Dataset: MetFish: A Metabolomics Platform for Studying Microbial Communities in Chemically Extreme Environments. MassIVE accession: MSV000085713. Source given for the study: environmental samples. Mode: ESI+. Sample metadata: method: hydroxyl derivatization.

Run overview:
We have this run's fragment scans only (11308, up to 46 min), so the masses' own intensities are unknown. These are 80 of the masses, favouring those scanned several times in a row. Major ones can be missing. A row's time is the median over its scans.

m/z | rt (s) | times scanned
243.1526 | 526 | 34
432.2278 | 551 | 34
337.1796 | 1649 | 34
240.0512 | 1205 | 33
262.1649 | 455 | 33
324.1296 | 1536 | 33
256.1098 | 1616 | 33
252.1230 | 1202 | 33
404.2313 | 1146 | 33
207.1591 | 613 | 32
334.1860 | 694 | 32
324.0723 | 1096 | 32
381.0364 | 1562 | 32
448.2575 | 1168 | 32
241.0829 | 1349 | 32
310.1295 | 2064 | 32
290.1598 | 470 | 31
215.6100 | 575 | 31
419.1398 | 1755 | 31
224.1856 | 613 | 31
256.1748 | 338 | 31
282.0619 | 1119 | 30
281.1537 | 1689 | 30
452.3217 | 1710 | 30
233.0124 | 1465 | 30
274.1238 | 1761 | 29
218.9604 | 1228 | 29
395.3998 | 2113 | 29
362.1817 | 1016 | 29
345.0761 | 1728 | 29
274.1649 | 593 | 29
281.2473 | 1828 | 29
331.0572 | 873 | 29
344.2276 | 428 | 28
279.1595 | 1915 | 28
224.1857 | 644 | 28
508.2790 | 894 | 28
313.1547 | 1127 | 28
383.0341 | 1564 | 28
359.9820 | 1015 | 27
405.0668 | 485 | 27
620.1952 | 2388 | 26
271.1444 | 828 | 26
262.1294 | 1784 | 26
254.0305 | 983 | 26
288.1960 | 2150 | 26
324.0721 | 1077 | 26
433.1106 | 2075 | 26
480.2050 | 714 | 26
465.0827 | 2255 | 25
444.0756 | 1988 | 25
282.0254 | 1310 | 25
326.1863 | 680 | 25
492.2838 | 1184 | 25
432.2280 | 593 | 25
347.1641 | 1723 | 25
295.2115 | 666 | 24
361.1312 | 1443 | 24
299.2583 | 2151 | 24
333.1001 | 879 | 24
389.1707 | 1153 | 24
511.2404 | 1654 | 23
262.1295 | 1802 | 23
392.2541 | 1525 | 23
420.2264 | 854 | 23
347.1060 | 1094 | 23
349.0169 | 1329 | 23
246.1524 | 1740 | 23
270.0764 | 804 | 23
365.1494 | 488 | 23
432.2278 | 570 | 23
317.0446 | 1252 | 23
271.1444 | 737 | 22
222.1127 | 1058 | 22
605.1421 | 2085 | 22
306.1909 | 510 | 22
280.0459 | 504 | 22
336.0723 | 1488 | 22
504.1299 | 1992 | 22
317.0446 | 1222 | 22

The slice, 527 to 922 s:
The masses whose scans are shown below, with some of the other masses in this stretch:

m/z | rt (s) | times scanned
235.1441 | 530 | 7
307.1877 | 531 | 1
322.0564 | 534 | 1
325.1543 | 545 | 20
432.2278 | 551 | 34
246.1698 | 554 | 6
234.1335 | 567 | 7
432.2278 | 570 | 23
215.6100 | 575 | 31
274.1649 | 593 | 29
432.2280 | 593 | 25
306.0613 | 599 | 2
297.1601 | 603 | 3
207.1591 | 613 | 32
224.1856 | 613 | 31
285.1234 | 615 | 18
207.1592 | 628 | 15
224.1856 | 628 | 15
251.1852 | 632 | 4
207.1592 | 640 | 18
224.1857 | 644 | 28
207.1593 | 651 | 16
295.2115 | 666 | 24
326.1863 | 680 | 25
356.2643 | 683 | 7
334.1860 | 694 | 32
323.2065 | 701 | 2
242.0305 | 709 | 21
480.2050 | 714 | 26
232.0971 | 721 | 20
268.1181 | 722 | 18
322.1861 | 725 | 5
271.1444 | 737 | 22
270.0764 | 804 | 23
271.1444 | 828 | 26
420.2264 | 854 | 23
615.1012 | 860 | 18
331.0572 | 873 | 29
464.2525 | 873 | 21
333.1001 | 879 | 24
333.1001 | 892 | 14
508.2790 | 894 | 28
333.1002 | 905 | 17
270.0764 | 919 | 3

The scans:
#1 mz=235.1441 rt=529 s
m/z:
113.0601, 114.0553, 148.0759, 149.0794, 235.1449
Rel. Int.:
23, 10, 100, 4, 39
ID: C13H19N2O2+; most likely C13H18N2O2 as [M+H]+. No structure assigned. Confidence 0.99.
Possible structures for C13H18N2O2 [M+H]+ (probability): [4-(dimethylamino)phenyl]-morpholin-4-ylmethanone, CN(C)c1ccc(C(=O)N2CCOCC2)cc1: 0.21; [3-(dimethylamino)phenyl]-morpholin-4-ylmethanone, CN(C)c1cccc(C(=O)N2CCOCC2)c1: 0.05; other: 0.74
Fragment ions: m/z 113.0601 C6H9O2+; m/z 114.0553 C5H8NO2+; m/z 148.0759 C9H10NO+; m/z 235.1449 precursor

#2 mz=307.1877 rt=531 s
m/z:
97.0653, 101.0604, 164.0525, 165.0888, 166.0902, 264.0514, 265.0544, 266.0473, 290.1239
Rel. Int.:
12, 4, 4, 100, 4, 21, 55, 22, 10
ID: The ion is C16H28NaO4+. Confidence 0.94.
Fragment ions: m/z 97.0653 C6H9O+; m/z 101.0604 C5H9O2+; m/z 165.0888 C8H14NaO2+

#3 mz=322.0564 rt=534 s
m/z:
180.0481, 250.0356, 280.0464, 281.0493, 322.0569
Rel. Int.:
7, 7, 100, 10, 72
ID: Mass differences fit C2H2O to 280.0464. Candidate ion formulas, none certain: C14H12NO8+, score 0.72. Under C14H12NO8+: fragments: 280.0464 C12H10NO7+, 250.0356 C11H8NO6+. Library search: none.

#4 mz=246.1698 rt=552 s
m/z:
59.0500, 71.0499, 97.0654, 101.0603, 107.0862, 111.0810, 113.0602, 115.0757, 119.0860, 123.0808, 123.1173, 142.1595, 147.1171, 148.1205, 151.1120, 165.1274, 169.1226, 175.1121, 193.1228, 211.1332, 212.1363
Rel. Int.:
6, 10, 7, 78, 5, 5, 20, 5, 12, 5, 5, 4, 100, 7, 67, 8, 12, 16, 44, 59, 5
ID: C12H24NO4+; most likely C12H20O4 as [M+NH4]+. No structure assigned. Confidence 0.98.
Fragment ions: m/z 59.0500 C3H7O+; m/z 71.0499 C4H7O+; m/z 97.0654 C6H9O+; m/z 101.0603 C5H9O2+; m/z 107.0862 C8H11+; m/z 111.0810 C7H11O+; m/z 113.0602 C6H9O2+; m/z 115.0757 C6H11O2+; m/z 119.0860 C9H11+; m/z 123.0808 C8H11O+; m/z 123.1173 C9H15+; m/z 147.1171 C11H15+; m/z 151.1120 C10H15O+; m/z 165.1274 C11H17O+; m/z 169.1226 C10H17O2+; m/z 175.1121 C12H15O+; m/z 193.1228 C12H17O2+; m/z 211.1332 C12H19O3+

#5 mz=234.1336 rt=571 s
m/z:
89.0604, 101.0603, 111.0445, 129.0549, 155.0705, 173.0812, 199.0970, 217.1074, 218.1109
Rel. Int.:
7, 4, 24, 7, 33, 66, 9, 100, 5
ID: The ion is C10H20NO5+. Confidence 1.00.
Fragment ions: m/z 89.0604 C4H9O2+; m/z 101.0603 C5H9O2+; m/z 111.0445 C6H7O2+; m/z 129.0549 C6H9O3+; m/z 155.0705 C8H11O3+; m/z 173.0812 C8H13O4+; m/z 199.0970 C10H15O4+; m/z 217.1074 C10H17O5+

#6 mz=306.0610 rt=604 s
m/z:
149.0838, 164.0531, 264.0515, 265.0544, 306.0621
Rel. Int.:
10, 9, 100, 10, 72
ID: Ion C14H12NO7+; neutral C14H11NO7, RDBE 10; structure open.
Fragment ions: m/z 264.0515 C12H10NO6+; m/z 306.0621 precursor

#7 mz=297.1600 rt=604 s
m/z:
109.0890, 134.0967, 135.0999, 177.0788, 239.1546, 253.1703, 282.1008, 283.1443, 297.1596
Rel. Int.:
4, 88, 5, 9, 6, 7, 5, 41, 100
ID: The ion is C18H21N2O2+. Confidence 0.99.
Fragment ions: m/z 134.0967 C9H12N+; m/z 177.0788 C10H11NO2+•; m/z 239.1546 C16H19N2+; m/z 253.1703 C17H21N2+; m/z 297.1596 precursor

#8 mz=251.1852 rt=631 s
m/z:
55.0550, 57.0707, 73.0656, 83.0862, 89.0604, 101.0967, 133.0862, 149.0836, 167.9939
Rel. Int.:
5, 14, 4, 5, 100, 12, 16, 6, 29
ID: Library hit: Tetraethyleneglycol monobutyl ether; C12H26O5; [M+H]+; CCCCOCCOCCOCCOCCO.
Fragment ions: m/z 55.0550 C4H7+; m/z 57.0707 C4H9+; m/z 73.0656 C4H9O+; m/z 83.0862 C6H11+; m/z 89.0604 C4H9O2+; m/z 101.0967 C6H13O+; m/z 133.0862 C6H13O3+

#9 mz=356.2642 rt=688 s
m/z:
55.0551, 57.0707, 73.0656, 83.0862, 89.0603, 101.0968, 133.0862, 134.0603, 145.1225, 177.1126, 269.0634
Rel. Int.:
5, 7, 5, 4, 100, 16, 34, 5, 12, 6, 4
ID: C16H38NO7+; most likely C16H34O7 as [M+NH4]+. No structure assigned. Confidence 1.00. Class: Organooxygen compounds.
Possible structures for C16H34O7 [M+NH4]+ (probability): CCCCOCCOCCOCCOCCOCCOCCO: 0.54; other: 0.46
Fragment ions: m/z 55.0551 C4H7+; m/z 57.0707 C4H9+; m/z 73.0656 C4H9O+; m/z 83.0862 C6H11+; m/z 89.0603 C4H9O2+; m/z 101.0968 C6H13O+; m/z 133.0862 C6H13O3+; m/z 145.1225 C8H17O2+; m/z 177.1126 C8H17O4+

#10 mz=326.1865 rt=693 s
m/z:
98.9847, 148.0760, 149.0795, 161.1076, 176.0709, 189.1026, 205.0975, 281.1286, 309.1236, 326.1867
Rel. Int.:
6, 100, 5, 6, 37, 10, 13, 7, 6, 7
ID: C19H24N3O2+; most likely C19H23N3O2 as [M+H]+. No structure assigned. Confidence 0.94.
Fragment ions: m/z 148.0760 C9H10NO+; m/z 161.1076 C10H13N2+; m/z 176.0709 C10H10NO2+; m/z 189.1026 C11H13N2O+; m/z 205.0975 C11H13N2O2+; m/z 326.1867 precursor

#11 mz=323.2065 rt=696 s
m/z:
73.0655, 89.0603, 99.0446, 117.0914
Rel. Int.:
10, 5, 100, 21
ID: C15H31O7+; most likely C15H30O7 as [M+H]+. No structure assigned. Confidence 0.85.
Possible structures for C15H30O7 [M+H]+ (probability): CCOCCOCCOCCC(=O)OCCOCCOCC (in silico): 0.16; other: 0.84
Fragment ions: m/z 73.0655 C4H9O+; m/z 89.0603 C4H9O2+; m/z 99.0446 C5H7O2+; m/z 117.0914 C6H13O2+

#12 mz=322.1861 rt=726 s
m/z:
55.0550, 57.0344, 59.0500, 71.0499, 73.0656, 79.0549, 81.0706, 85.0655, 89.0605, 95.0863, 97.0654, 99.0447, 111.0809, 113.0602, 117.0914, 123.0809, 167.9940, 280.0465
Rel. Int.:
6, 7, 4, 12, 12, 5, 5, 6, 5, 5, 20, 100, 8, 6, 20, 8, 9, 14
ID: Tentative composition C14H28NO7+. Confidence 0.82.
Fragment ions: m/z 55.0550 C4H7+; m/z 57.0344 C3H5O+; m/z 59.0500 C3H7O+; m/z 71.0499 C4H7O+; m/z 73.0656 C4H9O+; m/z 79.0549 C6H7+; m/z 81.0706 C6H9+; m/z 85.0655 C5H9O+; m/z 89.0605 C4H9O2+; m/z 95.0863 C7H11+; m/z 97.0654 C6H9O+; m/z 99.0447 C5H7O2+; m/z 111.0809 C7H11O+; m/z 113.0602 C6H9O2+; m/z 117.0914 C6H13O2+; m/z 123.0809 C8H11O+

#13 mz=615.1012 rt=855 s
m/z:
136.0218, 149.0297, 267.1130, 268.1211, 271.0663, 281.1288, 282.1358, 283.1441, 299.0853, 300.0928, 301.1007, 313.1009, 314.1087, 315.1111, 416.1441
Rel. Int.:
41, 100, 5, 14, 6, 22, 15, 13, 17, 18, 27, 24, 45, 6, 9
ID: Best formula C28H16F2N8O5S as [M+H]+; not identified further.

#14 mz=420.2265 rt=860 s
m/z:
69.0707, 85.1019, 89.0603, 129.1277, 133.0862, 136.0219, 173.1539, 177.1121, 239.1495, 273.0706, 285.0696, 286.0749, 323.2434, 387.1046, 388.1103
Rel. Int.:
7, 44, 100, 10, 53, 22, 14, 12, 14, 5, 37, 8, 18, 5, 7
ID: The ion is C16H38NO9S+. Confidence 0.95. Class: Organic sulfuric acids and derivatives.
Fragment ions: m/z 69.0707 C5H9+; m/z 85.1019 C6H13+; m/z 89.0603 C4H9O2+; m/z 129.1277 C8H17O+; m/z 133.0862 C6H13O3+; m/z 173.1539 C10H21O2+; m/z 177.1121 C8H17O4+; m/z 239.1495 C10H23O6+; m/z 323.2434 C16H35O6+

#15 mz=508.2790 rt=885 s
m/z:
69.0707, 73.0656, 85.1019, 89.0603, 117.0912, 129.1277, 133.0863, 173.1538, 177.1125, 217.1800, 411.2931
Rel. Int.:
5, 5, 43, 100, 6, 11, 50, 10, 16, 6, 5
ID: C20H46NO11S+; most likely C20H42O11S as [M+NH4]+. No structure assigned. Confidence 0.91. Class: Organic sulfuric acids and derivatives.
Possible structures for C20H42O11S [M+NH4]+ (probability): CCCCCCOCCOCCOCCOCCOCCOCCOCCOS(=O)(=O)O (in silico): 0.17; other: 0.83
Fragment ions: m/z 69.0707 C5H9+; m/z 73.0656 C4H9O+; m/z 85.1019 C6H13+; m/z 89.0603 C4H9O2+; m/z 117.0912 C6H13O2+; m/z 129.1277 C8H17O+; m/z 133.0863 C6H13O3+; m/z 173.1538 C10H21O2+; m/z 177.1125 C8H17O4+; m/z 217.1800 C12H25O3+

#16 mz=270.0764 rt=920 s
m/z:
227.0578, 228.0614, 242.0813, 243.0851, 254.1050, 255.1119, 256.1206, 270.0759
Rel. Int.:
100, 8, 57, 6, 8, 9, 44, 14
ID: C15H12NO4+; most likely C15H11NO4 as [M+H]+. No structure assigned.

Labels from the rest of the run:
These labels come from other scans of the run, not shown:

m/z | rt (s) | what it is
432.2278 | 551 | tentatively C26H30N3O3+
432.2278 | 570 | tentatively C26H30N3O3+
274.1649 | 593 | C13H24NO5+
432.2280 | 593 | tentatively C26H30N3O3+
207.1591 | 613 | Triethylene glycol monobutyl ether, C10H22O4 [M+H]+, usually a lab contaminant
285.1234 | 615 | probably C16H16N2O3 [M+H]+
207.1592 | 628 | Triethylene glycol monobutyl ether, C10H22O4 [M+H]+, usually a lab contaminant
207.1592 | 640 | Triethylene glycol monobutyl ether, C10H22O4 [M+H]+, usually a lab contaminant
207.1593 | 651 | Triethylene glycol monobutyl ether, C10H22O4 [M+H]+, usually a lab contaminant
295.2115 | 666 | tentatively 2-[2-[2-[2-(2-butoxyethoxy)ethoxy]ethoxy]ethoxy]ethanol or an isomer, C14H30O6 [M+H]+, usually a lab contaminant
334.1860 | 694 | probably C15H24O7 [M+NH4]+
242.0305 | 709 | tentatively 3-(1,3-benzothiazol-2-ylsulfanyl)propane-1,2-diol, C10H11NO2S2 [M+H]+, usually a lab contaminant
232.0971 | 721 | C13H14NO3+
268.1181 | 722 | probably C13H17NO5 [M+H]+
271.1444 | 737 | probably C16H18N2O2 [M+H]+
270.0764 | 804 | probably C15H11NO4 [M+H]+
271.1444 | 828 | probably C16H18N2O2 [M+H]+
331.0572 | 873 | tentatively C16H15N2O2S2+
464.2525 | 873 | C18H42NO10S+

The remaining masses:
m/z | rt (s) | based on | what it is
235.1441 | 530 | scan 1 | probably C13H18N2O2 [M+H]+
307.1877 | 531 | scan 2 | C16H28NaO4+
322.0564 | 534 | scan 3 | no label
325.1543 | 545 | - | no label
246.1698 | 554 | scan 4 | probably C12H20O4 [M+NH4]+
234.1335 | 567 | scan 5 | C10H20NO5+
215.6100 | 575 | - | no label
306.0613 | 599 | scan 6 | C14H12NO7+
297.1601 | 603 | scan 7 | C18H21N2O2+
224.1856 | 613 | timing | probably [M+NH4]+ of the molecule that gives 207.1591 (Triethylene glycol monobutyl ether), usually a lab contaminant
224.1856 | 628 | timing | probably [M+NH4]+ of the molecule that gives 207.1592 (Triethylene glycol monobutyl ether), usually a lab contaminant
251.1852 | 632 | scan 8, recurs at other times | putatively Tetraethyleneglycol monobutyl ether, C12H26O5 [M+H]+, usually a lab contaminant (perhaps background, or a peak's tail)
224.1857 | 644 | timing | probably [M+NH4]+ of the molecule that gives 207.1592 (Triethylene glycol monobutyl ether), usually a lab contaminant
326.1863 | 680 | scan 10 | probably C19H23N3O2 [M+H]+
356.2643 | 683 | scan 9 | probably C16H34O7 [M+NH4]+
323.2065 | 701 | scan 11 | probably C15H30O7 [M+H]+
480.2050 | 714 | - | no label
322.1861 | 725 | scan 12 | tentatively C14H28NO7+
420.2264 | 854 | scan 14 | C16H38NO9S+
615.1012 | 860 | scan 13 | probably C28H16F2N8O5S [M+H]+
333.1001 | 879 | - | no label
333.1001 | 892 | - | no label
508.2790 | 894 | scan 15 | probably C20H42O11S [M+NH4]+
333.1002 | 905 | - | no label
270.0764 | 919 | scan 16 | probably C15H11NO4 [M+H]+

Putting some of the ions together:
- At 613 s, 2 masses probably come from one molecule, Triethylene glycol monobutyl ether (C10H22O4), usually a lab contaminant: 207.1591 [M+H]+ and 224.1856 [M+NH4]+.
- At 628 s, 2 masses probably come from one molecule, Triethylene glycol monobutyl ether (C10H22O4), usually a lab contaminant: 207.1592 [M+H]+ and 224.1856 [M+NH4]+.
- At 640 s, 2 masses probably come from one molecule, Triethylene glycol monobutyl ether (C10H22O4), usually a lab contaminant: 207.1592 [M+H]+ and 224.1857 [M+NH4]+.